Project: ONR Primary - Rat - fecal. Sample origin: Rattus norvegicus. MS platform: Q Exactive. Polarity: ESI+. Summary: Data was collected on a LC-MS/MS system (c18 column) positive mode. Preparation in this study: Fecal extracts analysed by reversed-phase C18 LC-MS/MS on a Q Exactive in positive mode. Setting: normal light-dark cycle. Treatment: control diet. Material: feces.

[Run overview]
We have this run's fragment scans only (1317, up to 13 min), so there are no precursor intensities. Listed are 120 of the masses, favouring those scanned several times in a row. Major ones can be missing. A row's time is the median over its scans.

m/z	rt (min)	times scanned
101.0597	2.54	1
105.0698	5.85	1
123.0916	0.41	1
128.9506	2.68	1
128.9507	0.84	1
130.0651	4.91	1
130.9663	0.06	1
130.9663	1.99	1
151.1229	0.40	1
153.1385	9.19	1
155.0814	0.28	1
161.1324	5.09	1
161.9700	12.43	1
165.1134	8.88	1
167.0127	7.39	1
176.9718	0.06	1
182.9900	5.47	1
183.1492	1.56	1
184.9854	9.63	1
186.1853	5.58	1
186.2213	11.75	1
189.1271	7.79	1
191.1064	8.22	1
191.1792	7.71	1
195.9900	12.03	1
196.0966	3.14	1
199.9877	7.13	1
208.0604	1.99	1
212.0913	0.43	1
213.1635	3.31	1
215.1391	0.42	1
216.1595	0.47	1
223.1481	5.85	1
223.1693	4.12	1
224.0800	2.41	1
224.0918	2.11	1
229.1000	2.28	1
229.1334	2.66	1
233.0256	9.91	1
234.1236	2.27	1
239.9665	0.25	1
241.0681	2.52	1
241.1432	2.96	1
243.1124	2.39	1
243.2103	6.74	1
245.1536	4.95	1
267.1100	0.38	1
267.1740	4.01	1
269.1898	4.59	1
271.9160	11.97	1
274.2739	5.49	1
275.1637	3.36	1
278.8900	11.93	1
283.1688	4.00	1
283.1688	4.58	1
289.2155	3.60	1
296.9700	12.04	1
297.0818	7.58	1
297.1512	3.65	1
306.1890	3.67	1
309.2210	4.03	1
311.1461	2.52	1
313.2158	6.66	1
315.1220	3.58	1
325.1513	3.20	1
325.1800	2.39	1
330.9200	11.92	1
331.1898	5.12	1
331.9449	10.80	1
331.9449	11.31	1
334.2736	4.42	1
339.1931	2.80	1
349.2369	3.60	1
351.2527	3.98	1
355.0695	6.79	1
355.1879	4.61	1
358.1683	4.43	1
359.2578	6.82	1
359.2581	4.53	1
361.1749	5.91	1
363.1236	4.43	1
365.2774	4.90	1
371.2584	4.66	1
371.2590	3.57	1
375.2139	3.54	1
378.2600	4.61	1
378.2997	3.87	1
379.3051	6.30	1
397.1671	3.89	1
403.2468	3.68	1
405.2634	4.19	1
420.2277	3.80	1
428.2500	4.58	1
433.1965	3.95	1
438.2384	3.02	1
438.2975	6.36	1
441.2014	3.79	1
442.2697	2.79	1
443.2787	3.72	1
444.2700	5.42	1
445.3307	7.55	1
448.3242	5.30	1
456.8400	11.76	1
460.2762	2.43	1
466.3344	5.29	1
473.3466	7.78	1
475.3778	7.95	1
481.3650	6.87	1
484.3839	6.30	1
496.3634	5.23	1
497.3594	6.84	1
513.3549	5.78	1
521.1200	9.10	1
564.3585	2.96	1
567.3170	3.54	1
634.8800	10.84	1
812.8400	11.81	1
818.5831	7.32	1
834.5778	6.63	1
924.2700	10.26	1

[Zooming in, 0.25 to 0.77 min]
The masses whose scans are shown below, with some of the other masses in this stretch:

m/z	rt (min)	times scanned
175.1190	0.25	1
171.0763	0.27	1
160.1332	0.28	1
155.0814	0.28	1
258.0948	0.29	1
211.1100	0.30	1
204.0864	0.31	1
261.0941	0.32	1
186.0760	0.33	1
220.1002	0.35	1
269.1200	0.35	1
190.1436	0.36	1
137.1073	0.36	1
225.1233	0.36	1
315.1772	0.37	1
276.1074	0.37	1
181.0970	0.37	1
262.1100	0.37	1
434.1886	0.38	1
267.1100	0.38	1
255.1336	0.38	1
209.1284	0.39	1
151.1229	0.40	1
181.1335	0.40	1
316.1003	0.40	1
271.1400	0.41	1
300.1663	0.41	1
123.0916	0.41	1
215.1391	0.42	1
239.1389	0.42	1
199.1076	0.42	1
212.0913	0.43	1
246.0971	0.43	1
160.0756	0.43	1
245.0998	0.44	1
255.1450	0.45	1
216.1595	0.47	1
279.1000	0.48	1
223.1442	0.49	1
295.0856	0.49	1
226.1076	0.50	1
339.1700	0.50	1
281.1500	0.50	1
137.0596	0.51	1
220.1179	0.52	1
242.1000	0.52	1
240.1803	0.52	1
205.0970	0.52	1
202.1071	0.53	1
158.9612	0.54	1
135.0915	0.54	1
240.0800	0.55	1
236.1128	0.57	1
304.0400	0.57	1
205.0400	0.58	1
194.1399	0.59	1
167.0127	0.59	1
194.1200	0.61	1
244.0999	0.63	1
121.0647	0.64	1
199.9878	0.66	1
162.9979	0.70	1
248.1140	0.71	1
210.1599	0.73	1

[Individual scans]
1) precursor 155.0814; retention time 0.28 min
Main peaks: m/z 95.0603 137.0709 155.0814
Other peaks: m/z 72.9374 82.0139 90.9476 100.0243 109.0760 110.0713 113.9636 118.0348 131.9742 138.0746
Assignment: C7H11N2O2+; most likely C7H10N2O2 as [M+H]+. No structure assigned. (p = 0.99).
Peak formulas, by exact mass: m/z 95.0603 C5H7N2+ loss of C2H4O2; m/z 109.0760 C6H9N2+ loss of CH2O2; m/z 137.0709 C7H9N2O+ loss of H2O; m/z 155.0814 C7H11N2O2+ precursor

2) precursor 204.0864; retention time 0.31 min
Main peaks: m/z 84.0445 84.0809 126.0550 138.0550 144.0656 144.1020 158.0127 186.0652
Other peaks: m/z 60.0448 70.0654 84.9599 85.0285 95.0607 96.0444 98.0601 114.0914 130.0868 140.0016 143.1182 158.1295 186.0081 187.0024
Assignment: Ion formula C8H14NO5+; adduct and structure open. (p = 1.00).
Peak formulas, by exact mass: m/z 60.0448 C2H6NO+ loss of C6H8O4; m/z 70.0654 C4H8N+ loss of C4H6O5; m/z 84.0445 C4H6NO+ loss of C4H8O4; m/z 84.0809 C5H10N+ loss of C3H4O5; m/z 85.0285 C4H5O2+ loss of C4H9NO3; m/z 96.0444 C5H6NO+ loss of C3H8O4; m/z 98.0601 C5H8NO+ loss of C3H6O4; m/z 114.0914 C6H12NO+ loss of C2H2O4; m/z 126.0550 C6H8NO2+ loss of C2H6O3; m/z 130.0868 C6H12NO2+ loss of C2H2O3; m/z 138.0550 C7H8NO2+; m/z 144.0656 C6H10NO3+ loss of C2H4O2

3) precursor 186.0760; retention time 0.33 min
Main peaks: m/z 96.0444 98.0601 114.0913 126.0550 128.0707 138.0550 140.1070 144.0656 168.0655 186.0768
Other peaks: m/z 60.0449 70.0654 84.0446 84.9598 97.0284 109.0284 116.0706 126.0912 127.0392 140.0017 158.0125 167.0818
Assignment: Ion formula C8H12NO4+; adduct and structure open. (p = 1.00).
Peak formulas, by exact mass: m/z 60.0449 C2H6NO+ loss of C6H6O3; m/z 70.0654 C4H8N+ loss of C4H4O4; m/z 84.0446 C4H6NO+ loss of C4H6O3; m/z 96.0444 C5H6NO+ loss of C3H6O3; m/z 97.0284 C5H5O2+ loss of C3H7NO2; m/z 98.0601 C5H8NO+ loss of C3H4O3; m/z 109.0284 C6H5O2+ loss of C2H7NO2; m/z 114.0913 C6H12NO+ loss of C2O3; m/z 116.0706 C5H10NO2+ loss of C3H2O2; m/z 126.0550 C6H8NO2+ loss of C2H4O2; m/z 127.0392 C6H7O3+ loss of C2H5NO; m/z 128.0707 C6H10NO2+ loss of C2H2O2; m/z 138.0550 C7H8NO2+ loss of CH4O2; m/z 144.0656 C6H10NO3+ loss of C2H2O; m/z 168.0655 C8H10NO3+ loss of H2O; m/z 186.0768 C8H12NO4+ precursor

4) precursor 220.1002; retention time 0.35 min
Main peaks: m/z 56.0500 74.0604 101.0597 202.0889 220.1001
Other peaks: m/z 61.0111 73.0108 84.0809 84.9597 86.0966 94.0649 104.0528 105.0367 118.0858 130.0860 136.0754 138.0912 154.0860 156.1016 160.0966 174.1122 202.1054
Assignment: C9H18NO3S+; most likely C9H17NO3S as [M+H]+. No structure assigned. (p = 0.76).
Peak formulas, by exact mass: m/z 56.0500 C3H6N+ loss of C6H12O3S; m/z 61.0111 C2H5S+ loss of C7H13NO3; m/z 73.0108 C3H5S+ loss of C6H13NO3; m/z 74.0604 C3H8NO+ loss of C6H10O2S; m/z 84.0809 C5H10N+ loss of C4H8O3S; m/z 86.0966 C5H12N+ loss of C4H6O3S; m/z 94.0649 C6H8N+; m/z 101.0597 C5H9O2+ loss of C4H9NOS; m/z 104.0528 C4H10NS+ loss of C5H8O3; m/z 105.0367 C4H9OS+ loss of C5H9NO2; m/z 118.0858 C5H12NO2+ loss of C4H6OS; m/z 130.0860 C6H12NO2+ loss of C3H6OS; m/z 136.0754 C8H10NO+; m/z 138.0912 C8H12NO+; m/z 154.0860 C8H12NO2+; m/z 156.1016 C8H14NO2+ loss of CH4OS; m/z 160.0966 C7H14NO3+ loss of C2H4S; m/z 174.1122 C8H16NO3+ loss of CH2S; m/z 202.0889 C9H16NO2S+ loss of H2O; m/z 220.1001 C9H18NO3S+ precursor

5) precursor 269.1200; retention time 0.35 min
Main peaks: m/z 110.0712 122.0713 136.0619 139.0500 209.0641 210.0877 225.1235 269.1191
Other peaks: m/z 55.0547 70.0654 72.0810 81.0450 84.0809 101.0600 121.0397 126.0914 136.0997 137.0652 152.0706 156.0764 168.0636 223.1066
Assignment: Small ions: 136.0619 C5H6N5+, 110.0712 C5H8N3+, 101.0600 C5H9O2+. Often a marker: 136.0619 (protonated adenine), 110.0712 (histidine immonium); isomers are possible.

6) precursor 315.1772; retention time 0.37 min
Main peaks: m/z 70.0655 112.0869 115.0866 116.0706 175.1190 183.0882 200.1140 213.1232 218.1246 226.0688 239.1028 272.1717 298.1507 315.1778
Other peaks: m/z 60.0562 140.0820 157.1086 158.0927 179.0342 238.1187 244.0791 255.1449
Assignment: C12H23N6O4+; most likely C12H22N6O4 as [M+H]+. No structure assigned. (p = 0.99).
Peak formulas, by exact mass: m/z 70.0655 C4H8N+; m/z 112.0869 C5H10N3+; m/z 115.0866 C5H11N2O+; m/z 116.0706 C5H10NO2+ loss of C7H13N5O2; m/z 140.0820 C6H10N3O+ loss of C6H13N3O3; m/z 157.1086 C6H13N4O+ loss of C6H10N2O3; m/z 158.0927 C6H12N3O2+ loss of C6H11N3O2; m/z 175.1190 C6H15N4O2+ loss of C6H8N2O2; m/z 183.0882 C7H11N4O2+ loss of C5H12N2O2; m/z 200.1140 C7H14N5O2+ loss of C5H9NO2; m/z 213.1232 C10H17N2O3+ loss of C2H6N4O; m/z 218.1246 C7H16N5O3+ loss of C5H7NO; m/z 226.0688 C8H10N4O4+•; m/z 238.1187 C11H16N3O3+ loss of CH7N3O; m/z 255.1449 C11H19N4O3+ loss of CH4N2O; m/z 272.1717 C11H22N5O3+ loss of HNCO; m/z 298.1507 C12H20N5O4+ loss of NH3; m/z 315.1778 C12H23N6O4+ precursor

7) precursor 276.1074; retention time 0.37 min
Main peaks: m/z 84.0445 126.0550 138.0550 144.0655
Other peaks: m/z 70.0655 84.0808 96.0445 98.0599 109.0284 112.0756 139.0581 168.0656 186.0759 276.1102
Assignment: Ion formula C11H18NO7+; adduct and structure open. (p = 1.00). Class: Organooxygen compounds.
Peak formulas, by exact mass: m/z 70.0655 C4H8N+; m/z 84.0445 C4H6NO+ loss of C7H12O6; m/z 84.0808 C5H10N+ loss of C6H8O7; m/z 96.0445 C5H6NO+ loss of C6H12O6; m/z 98.0599 C5H8NO+ loss of C6H10O6; m/z 126.0550 C6H8NO2+ loss of C5H10O5; m/z 138.0550 C7H8NO2+ loss of C4H10O5; m/z 144.0655 C6H10NO3+ loss of C5H8O4; m/z 168.0656 C8H10NO3+ loss of C3H8O4; m/z 186.0759 C8H12NO4+ loss of C3H6O3; m/z 276.1102 C11H18NO7+ precursor

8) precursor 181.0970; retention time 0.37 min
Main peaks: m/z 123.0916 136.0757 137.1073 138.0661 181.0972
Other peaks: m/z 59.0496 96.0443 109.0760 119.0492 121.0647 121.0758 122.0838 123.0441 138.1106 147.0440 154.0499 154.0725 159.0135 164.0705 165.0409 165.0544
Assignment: Ion formula C9H13N2O2+; adduct and structure open. (p = 0.99).
Peak formulas, by exact mass: m/z 59.0496 C3H7O+ loss of C6H6N2O; m/z 119.0492 C8H7O+ loss of CH6N2O; m/z 123.0441 C7H7O2+ loss of C2H6N2; m/z 123.0916 C7H11N2+ loss of C2H2O2; m/z 136.0757 C8H10NO+ loss of CH3NO; m/z 137.1073 C8H13N2+ loss of CO2; m/z 181.0972 C9H13N2O2+ precursor

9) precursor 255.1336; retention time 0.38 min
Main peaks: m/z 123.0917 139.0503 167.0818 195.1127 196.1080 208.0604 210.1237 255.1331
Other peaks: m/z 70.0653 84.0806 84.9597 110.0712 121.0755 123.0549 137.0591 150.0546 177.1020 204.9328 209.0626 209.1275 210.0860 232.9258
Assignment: Ion formula C12H19N2O4+; adduct and structure open. (p = 0.94).
Peak formulas, by exact mass: m/z 70.0653 C4H8N+ loss of C8H11NO4; m/z 84.0806 C5H10N+ loss of C7H9NO4; m/z 121.0755 C7H9N2+ loss of C5H10O4; m/z 123.0549 C6H7N2O+ loss of C6H12O3; m/z 123.0917 C7H11N2+ loss of C5H8O4; m/z 137.0591 C8H9O2+ loss of C4H10N2O2; m/z 139.0503 C6H7N2O2+ loss of C6H12O2; m/z 150.0546 C8H8NO2+ loss of C4H11NO2; m/z 167.0818 C8H11N2O2+ loss of C4H8O2; m/z 177.1020 C10H13N2O+ loss of C2H6O3; m/z 195.1127 C10H15N2O2+ loss of C2H4O2; m/z 255.1331 C12H19N2O4+ precursor

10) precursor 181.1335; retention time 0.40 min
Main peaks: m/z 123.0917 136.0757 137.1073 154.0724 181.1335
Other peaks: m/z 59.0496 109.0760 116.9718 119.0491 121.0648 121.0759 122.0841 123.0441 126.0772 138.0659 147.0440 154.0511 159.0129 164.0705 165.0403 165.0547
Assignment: Ion formula C10H17N2O+; adduct and structure open. (p = 0.99).
Peak formulas, by exact mass: m/z 59.0496 C3H7O+ loss of C7H10N2; m/z 109.0760 C6H9N2+ loss of C4H8O; m/z 123.0917 C7H11N2+ loss of C3H6O; m/z 136.0757 C8H10NO+ loss of C2H7N; m/z 137.1073 C8H13N2+ loss of C2H4O; m/z 181.1335 C10H17N2O+ precursor

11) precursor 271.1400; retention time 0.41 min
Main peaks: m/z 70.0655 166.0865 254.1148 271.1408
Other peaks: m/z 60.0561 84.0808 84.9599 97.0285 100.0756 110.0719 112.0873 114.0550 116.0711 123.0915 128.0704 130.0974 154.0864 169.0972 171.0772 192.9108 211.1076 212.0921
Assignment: Ion formula C11H19N4O4+; adduct and structure open. (p = 0.99).
Peak formulas, by exact mass: m/z 70.0655 C4H8N+; m/z 84.0808 C5H10N+ loss of C6H9N3O4; m/z 97.0285 C5H5O2+ loss of C6H14N4O2; m/z 100.0756 C5H10NO+ loss of C6H9N3O3; m/z 110.0719 C5H8N3+ loss of C6H11NO4; m/z 112.0873 C5H10N3+ loss of C6H9NO4; m/z 114.0550 C5H8NO2+ loss of C6H11N3O2; m/z 116.0711 C5H10NO2+ loss of C6H9N3O2; m/z 123.0915 C7H11N2+ loss of C4H8N2O4; m/z 128.0704 C6H10NO2+ loss of C5H9N3O2; m/z 130.0974 C5H12N3O+ loss of C6H7NO3; m/z 154.0864 C8H12NO2+ loss of C3H7N3O2; m/z 166.0865 C9H12NO2+ loss of C2H7N3O2; m/z 169.0972 C8H13N2O2+ loss of C3H6N2O2; m/z 171.0772 C7H11N2O3+ loss of C4H8N2O; m/z 211.1076 C10H15N2O3+ loss of CH4N2O; m/z 212.0921 C10H14NO4+ loss of CH5N3; m/z 271.1408 C11H19N4O4+ precursor

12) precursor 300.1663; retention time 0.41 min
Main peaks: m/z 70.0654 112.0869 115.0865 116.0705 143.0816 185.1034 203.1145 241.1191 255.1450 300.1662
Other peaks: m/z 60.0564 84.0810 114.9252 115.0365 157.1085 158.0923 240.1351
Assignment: C12H22N5O4+; most likely C12H21N5O4 as [M+H]+. No structure assigned. (p = 0.96).
Ranked candidates for C12H21N5O4 [M+H]+: N=C(N)NCCCC(NC=O)C(=O)N1CCCC1C(=O)O (in silico) (15%); none of these (85%)
Peak formulas, by exact mass: m/z 70.0654 C4H8N+; m/z 84.0810 C5H10N+; m/z 112.0869 C5H10N3+ loss of C7H12N2O4; m/z 115.0865 C5H11N2O+ loss of C7H11N3O3; m/z 116.0705 C5H10NO2+ loss of C7H12N4O2; m/z 143.0816 C6H11N2O2+ loss of C6H11N3O2; m/z 157.1085 C6H13N4O+ loss of C6H9NO3; m/z 158.0923 C6H12N3O2+ loss of C6H10N2O2; m/z 185.1034 C7H13N4O2+ loss of C5H9NO2; m/z 203.1145 C7H15N4O3+ loss of C5H7NO; m/z 240.1351 C11H18N3O3+ loss of CH4N2O; m/z 241.1191 C11H17N2O4+ loss of CH5N3; m/z 255.1450 C11H19N4O3+ loss of CH3NO; m/z 300.1662 C12H22N5O4+ precursor

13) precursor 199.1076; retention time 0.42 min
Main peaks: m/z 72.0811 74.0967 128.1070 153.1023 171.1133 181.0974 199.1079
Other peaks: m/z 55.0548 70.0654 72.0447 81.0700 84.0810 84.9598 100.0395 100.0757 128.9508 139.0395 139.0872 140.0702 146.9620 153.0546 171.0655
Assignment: Ion formula C9H15N2O3+; adduct and structure open. (p = 0.99).
Ranked candidates: 1-[(2S)-2-amino-3-methylbutanoyl]pyrrolidine-2,5-dione, CC(C)C(N)C(=O)N1C(=O)CCC1=O as [M+H]+ (10%); 2-[(2-acetamidoacetyl)amino]-3-methylbutanoic acid, CC(=O)NCC(=O)NC(C(=O)O)C(C)C as [M+H-H2O]+ (3%); CC(=O)C1NC(=O)C(C(C)C)NC1=O as [M+H]+ (in silico) (3%); none of these (84%)
Peak formulas, by exact mass: m/z 55.0548 C4H7+ loss of C5H8N2O3; m/z 72.0811 C4H10N+ loss of C5H5NO3; m/z 74.0967 C4H12N+ loss of C5H3NO3; m/z 100.0395 C4H6NO2+ loss of C5H9NO; m/z 100.0757 C5H10NO+ loss of C4H5NO2; m/z 128.1070 C7H14NO+ loss of C2HNO2; m/z 153.0546 C8H9O3+ loss of CH6N2; m/z 153.1023 C8H13N2O+ loss of CH2O2; m/z 171.1133 C8H15N2O2+ loss of CO; m/z 181.0974 C9H13N2O2+ loss of H2O; m/z 199.1079 C9H15N2O3+ precursor

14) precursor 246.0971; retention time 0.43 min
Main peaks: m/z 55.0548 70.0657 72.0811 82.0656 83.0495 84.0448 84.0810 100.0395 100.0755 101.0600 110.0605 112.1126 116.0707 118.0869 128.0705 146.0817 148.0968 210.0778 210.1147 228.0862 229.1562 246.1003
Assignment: Ion formula C10H16NO6+; adduct and structure open. (p = 0.99).
Peak formulas, by exact mass: m/z 55.0548 C4H7+ loss of C6H9NO6; m/z 70.0657 C4H8N+ loss of C6H8O6; m/z 72.0811 C4H10N+ loss of C6H6O6; m/z 82.0656 C5H8N+ loss of C5H8O6; m/z 83.0495 C5H7O+ loss of C5H9NO5; m/z 84.0448 C4H6NO+ loss of C6H10O5; m/z 84.0810 C5H10N+ loss of C5H6O6; m/z 100.0395 C4H6NO2+ loss of C6H10O4; m/z 100.0755 C5H10NO+ loss of C5H6O5; m/z 101.0600 C5H9O2+ loss of C5H7NO4; m/z 110.0605 C6H8NO+ loss of C4H8O5; m/z 112.1126 C7H14N+ loss of C3H2O6; m/z 116.0707 C5H10NO2+ loss of C5H6O4; m/z 118.0869 C5H12NO2+ loss of C5H4O4; m/z 128.0705 C6H10NO2+ loss of C4H6O4; m/z 146.0817 C6H12NO3+ loss of C4H4O3; m/z 148.0968 C6H14NO3+ loss of C4H2O3; m/z 228.0862 C10H14NO5+ loss of H2O

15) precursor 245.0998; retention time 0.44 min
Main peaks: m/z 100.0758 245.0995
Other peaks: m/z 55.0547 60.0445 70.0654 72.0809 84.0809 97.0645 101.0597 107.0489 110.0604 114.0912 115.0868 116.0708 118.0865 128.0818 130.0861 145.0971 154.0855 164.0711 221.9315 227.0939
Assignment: Small ions: 128.0818 C5H10N3O+, 116.0708 C5H10NO2+, 115.0868 C5H11N2O+, 114.0912 C6H12NO+, 110.0604 C6H8NO+, 107.0489 C7H7O+, 101.0597 C5H9O2+, 100.0758 C5H10NO+, 84.0809 C5H10N+, 72.0809 C4H10N+, 70.0654 C4H8N+, 55.0547 C4H7+. Often a marker: 70.0654 (proline immonium); isomers are possible.

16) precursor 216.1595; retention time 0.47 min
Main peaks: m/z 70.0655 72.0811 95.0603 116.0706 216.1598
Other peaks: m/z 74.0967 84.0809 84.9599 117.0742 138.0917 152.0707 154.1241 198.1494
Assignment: C11H22NO3+; most likely C11H21NO3 as [M+H]+. No structure assigned. (p = 0.84).
Peak formulas, by exact mass: m/z 70.0655 C4H8N+ loss of C7H14O3; m/z 72.0811 C4H10N+ loss of C7H12O3; m/z 74.0967 C4H12N+ loss of C7H10O3; m/z 84.0809 C5H10N+ loss of C6H12O3; m/z 116.0706 C5H10NO2+ loss of C6H12O; m/z 138.0917 C8H12NO+; m/z 198.1494 C11H20NO2+ loss of H2O; m/z 216.1598 C11H22NO3+ precursor

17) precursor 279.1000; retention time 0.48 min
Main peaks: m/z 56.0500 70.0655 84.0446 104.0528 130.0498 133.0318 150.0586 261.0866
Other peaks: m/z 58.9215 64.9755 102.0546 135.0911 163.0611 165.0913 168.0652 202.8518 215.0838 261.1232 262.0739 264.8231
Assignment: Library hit: gamma-Glutamylmethionine; C10H18N2O5S; [M+H]+; CSCCC(N=C(O)CCC(N)C(=O)O)C(=O)O.
Peak formulas, by exact mass: m/z 56.0500 C3H6N+; m/z 84.0446 C4H6NO+ loss of C6H13NO4S; m/z 102.0546 C4H8NO2+ from *CCC(N)C(=O)O; m/z 104.0528 C4H10NS+ loss of C6H9NO5; m/z 130.0498 C5H8NO3+ loss of C5H11NO2S; m/z 133.0318 C5H9O2S+ from *C(CCSC)C(=O)O; m/z 150.0586 C5H12NO2S+ loss of C5H7NO3; m/z 168.0652 C8H10NO3+; m/z 262.0739 C10H16NO5S+ loss of NH3

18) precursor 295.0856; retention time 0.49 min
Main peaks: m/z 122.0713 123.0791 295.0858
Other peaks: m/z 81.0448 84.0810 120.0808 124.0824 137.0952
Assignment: C12H15N4O3S+; most likely C12H14N4O3S as [M+H]+. No structure assigned. (p = 0.72).
Ranked candidates for C12H14N4O3S [M+H]+: Cc1ncc(Cn2c(C)c(CC(=O)O)sc2=O)c(N)n1 (in silico) (13%); none of these (87%)
Peak formulas, by exact mass: m/z 81.0448 C4H5N2+; m/z 122.0713 C6H8N3+ loss of C6H7NO3S; m/z 123.0791 C6H9N3+•; m/z 137.0952 C9H13O+ loss of C3H2N4O2S; m/z 295.0858 C12H15N4O3S+ precursor

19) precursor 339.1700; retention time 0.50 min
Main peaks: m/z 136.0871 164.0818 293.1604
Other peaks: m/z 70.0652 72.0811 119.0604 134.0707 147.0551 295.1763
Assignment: Small ions: 136.0871 C7H10N3+, 134.0707 C7H8N3+, 119.0604 C7H7N2+, 72.0811 C4H10N+, 70.0652 C4H8N+.

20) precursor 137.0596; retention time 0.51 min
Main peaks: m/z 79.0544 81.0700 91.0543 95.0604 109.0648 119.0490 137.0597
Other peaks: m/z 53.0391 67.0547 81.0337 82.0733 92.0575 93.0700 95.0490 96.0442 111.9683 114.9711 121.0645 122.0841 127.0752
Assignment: Ion formula C8H9O2+; adduct and structure open. (p = 1.00).
Peak formulas, by exact mass: m/z 67.0547 C5H7+ loss of C3H2O2; m/z 79.0544 C6H7+ loss of C2H2O2; m/z 81.0700 C6H9+ loss of C2O2; m/z 91.0543 C7H7+ loss of CH2O2; m/z 93.0700 C7H9+ loss of CO2; m/z 109.0648 C7H9O+ loss of CO; m/z 119.0490 C8H7O+ loss of H2O; m/z 137.0597 C8H9O2+ precursor

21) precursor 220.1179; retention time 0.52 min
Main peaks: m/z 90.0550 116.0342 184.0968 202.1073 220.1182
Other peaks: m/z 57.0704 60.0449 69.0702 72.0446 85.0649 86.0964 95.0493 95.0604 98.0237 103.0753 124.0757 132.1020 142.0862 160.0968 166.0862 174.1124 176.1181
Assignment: [M+H]+, C9H17NO5, CC(C)(CO)C(O)C(=O)NCCC(=O)O, pantothenic acid [level 2] No standard was run, so an isomer is possible.
Peak formulas, by exact mass: m/z 57.0704 C4H9+ loss of C5H9NO5; m/z 69.0702 C5H9+ loss of C4H9NO5; m/z 72.0446 C3H6NO+ loss of C6H12O4; m/z 85.0649 C5H9O+ loss of C4H9NO4; m/z 86.0964 C5H12N+ loss of C4H6O5; m/z 90.0550 C3H8NO2+ loss of C6H10O3; m/z 95.0493 C6H7O+; m/z 98.0237 C4H4NO2+; m/z 103.0753 C5H11O2+ from *C(O)C(C)(C)CO; m/z 116.0342 C4H6NO3+ from *C(=O)NCCC(=O)O; m/z 124.0757 C7H10NO+; m/z 142.0862 C7H12NO2+ loss of C2H6O3; m/z 160.0968 C7H14NO3+ from *CNC(=O)C(O)C(C)(C)CO; m/z 166.0862 C9H12NO2+ loss of 3 H2O; m/z 174.1124 C8H16NO3+ loss of CH2O2; m/z 184.0968 C9H14NO3+ loss of 2 H2O; m/z 202.1073 C9H16NO4+ loss of H2O; m/z 220.1182 C9H18NO5+ precursor

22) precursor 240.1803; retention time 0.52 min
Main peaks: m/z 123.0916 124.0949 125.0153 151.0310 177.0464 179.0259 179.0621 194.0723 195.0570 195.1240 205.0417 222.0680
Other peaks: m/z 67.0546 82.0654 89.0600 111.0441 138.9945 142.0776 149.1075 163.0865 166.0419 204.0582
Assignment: Tentative composition C10H26NO5+. The call may need more than this one scan. Much of the strong signal is not assigned to this ion.

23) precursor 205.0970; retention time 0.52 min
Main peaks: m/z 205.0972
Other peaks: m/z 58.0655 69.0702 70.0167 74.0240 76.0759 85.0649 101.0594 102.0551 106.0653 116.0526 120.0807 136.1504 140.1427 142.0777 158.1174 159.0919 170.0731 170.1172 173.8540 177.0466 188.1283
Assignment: C11H13N2O2+; most likely C11H12N2O2 as [M+H]+. No structure assigned.

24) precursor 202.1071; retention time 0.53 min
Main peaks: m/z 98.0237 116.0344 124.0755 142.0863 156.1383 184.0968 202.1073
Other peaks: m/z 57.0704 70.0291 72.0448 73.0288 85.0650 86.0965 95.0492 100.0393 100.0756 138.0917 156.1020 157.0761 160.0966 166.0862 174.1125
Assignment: Elutes with scan 21, and the two masses fit one molecule, C9H17NO5, as [M+H]+ there and [M+H-H2O]+ here. So this ion is probably C9H16NO4+.
Peak formulas, by exact mass: m/z 57.0704 C4H9+ loss of C5H7NO4; m/z 70.0291 C3H4NO+ loss of C6H12O3; m/z 72.0448 C3H6NO+ loss of C6H10O3; m/z 73.0288 C3H5O2+ loss of C6H11NO2; m/z 85.0650 C5H9O+ loss of C4H7NO3; m/z 86.0965 C5H12N+ loss of C4H4O4; m/z 95.0492 C6H7O+ loss of C3H9NO3; m/z 98.0237 C4H4NO2+ loss of C5H12O2; m/z 100.0393 C4H6NO2+ loss of C5H10O2; m/z 100.0756 C5H10NO+ loss of C4H6O3; m/z 116.0344 C4H6NO3+ loss of C5H10O; m/z 124.0755 C7H10NO+ loss of C2H6O3; m/z 138.0917 C8H12NO+ loss of CH2O2 + H2O; m/z 142.0863 C7H12NO2+ loss of C2H4O2; m/z 156.1020 C8H14NO2+ loss of CH2O2; m/z 160.0966 C7H14NO3+ loss of C2H2O; m/z 166.0862 C9H12NO2+ loss of 2 H2O; m/z 174.1125 C8H16NO3+ loss of CO; m/z 184.0968 C9H14NO3+ loss of H2O; m/z 202.1073 C9H16NO4+ precursor

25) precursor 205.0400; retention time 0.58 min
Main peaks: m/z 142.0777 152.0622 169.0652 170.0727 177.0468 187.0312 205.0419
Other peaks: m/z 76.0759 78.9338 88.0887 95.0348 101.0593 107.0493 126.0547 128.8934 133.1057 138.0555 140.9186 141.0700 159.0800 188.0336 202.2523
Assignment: C12H10ClO+; most likely C12H9ClO as [M+H]+. No structure assigned. (p = 0.84).
Peak formulas, by exact mass: m/z 107.0493 C7H7O+ loss of C5H3Cl; m/z 141.0700 C11H9+ loss of CHClO; m/z 142.0777 C11H10+•; m/z 152.0622 C12H8+•; m/z 169.0652 C12H9O+ loss of HCl; m/z 170.0727 C12H10O+•; m/z 177.0468 C11H10Cl+ loss of CO; m/z 187.0312 C12H8Cl+ loss of H2O; m/z 205.0419 C12H10ClO+ precursor

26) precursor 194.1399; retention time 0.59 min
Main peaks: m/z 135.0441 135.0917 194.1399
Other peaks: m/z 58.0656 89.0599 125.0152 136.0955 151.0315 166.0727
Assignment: C9H16N5+; most likely C9H15N5 as [M+H]+. No structure assigned. (p = 0.92).
Peak formulas, by exact mass: m/z 58.0656 C3H8N+ loss of C6H8N4; m/z 135.0917 C8H11N2+ loss of CH5N3; m/z 194.1399 C9H16N5+ precursor

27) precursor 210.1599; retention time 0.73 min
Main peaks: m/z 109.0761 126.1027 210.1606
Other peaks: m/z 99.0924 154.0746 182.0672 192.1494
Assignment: C11H20N3O+; most likely C11H19N3O as [M+H]+. No structure assigned. (p = 0.99). Class: Fatty Acyls.
Peak formulas, by exact mass: m/z 99.0924 C5H11N2+ loss of C6H9NO; m/z 109.0761 C6H9N2+ loss of C5H11NO; m/z 126.1027 C6H12N3+ loss of C5H8O; m/z 192.1494 C11H18N3+ loss of H2O; m/z 210.1606 C11H20N3O+ precursor

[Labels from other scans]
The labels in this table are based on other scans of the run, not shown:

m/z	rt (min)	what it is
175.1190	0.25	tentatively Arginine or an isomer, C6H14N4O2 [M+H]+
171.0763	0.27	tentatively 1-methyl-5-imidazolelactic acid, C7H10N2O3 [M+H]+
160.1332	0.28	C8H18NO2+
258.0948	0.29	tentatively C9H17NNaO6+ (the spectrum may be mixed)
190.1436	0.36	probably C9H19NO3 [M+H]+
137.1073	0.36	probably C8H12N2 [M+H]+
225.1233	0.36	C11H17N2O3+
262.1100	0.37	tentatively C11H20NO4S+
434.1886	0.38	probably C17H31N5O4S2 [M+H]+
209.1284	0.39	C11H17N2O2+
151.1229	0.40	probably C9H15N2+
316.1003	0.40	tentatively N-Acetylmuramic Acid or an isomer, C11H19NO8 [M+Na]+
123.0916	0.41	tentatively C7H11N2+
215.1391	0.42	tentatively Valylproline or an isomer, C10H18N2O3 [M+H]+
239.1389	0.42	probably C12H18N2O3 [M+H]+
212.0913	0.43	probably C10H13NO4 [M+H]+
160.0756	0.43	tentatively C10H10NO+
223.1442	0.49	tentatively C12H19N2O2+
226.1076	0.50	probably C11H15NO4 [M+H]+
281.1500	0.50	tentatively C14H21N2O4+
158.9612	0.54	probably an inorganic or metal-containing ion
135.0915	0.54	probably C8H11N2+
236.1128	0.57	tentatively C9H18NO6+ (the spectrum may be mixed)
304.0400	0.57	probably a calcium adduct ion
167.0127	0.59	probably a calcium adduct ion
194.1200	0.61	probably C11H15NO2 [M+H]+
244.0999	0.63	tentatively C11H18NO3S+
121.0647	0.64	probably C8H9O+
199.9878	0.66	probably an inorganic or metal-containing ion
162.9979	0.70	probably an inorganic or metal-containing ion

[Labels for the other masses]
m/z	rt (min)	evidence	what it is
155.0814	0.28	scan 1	probably C7H10N2O2 [M+H]+
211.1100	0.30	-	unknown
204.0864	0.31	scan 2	C8H14NO5+
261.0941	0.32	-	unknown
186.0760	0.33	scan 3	C8H12NO4+
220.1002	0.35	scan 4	probably C9H17NO3S [M+H]+
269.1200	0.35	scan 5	unknown
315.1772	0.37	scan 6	probably C12H22N6O4 [M+H]+
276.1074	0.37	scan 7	C11H18NO7+
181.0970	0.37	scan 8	C9H13N2O2+
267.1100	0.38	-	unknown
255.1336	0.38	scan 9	C12H19N2O4+
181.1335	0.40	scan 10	C10H17N2O+
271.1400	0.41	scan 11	C11H19N4O4+
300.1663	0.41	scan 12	probably C12H21N5O4 [M+H]+
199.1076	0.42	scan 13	C9H15N2O3+
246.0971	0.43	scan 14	C10H16NO6+
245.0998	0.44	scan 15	unknown
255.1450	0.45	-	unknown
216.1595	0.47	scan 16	probably C11H21NO3 [M+H]+
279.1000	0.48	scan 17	putatively gamma-Glutamylmethionine, C10H18N2O5S [M+H]+
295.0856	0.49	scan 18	probably C12H14N4O3S [M+H]+
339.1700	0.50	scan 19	unknown
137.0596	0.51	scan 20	C8H9O2+
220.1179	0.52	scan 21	putatively pantothenic acid, C9H17NO5 [M+H]+
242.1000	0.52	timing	probably [M+Na]+ of the molecule that gives 220.1179 (putatively pantothenic acid)
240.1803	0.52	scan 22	tentatively C10H26NO5+ (the spectrum may be mixed)
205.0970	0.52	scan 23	probably C11H12N2O2 [M+H]+
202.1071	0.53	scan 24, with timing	probably [M+H-H2O]+ of the molecule that gives 220.1179 (putatively pantothenic acid)
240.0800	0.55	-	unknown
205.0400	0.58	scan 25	probably C12H9ClO [M+H]+
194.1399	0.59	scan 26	probably C9H15N5 [M+H]+
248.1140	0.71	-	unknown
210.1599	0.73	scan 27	probably C11H19N3O [M+H]+

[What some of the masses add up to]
- At 0.52 min, 3 masses probably come from one molecule, putatively pantothenic acid (C9H17NO5): 220.1179 [M+H]+, 242.1000 [M+Na]+ and 202.1071 [M+H-H2O]+.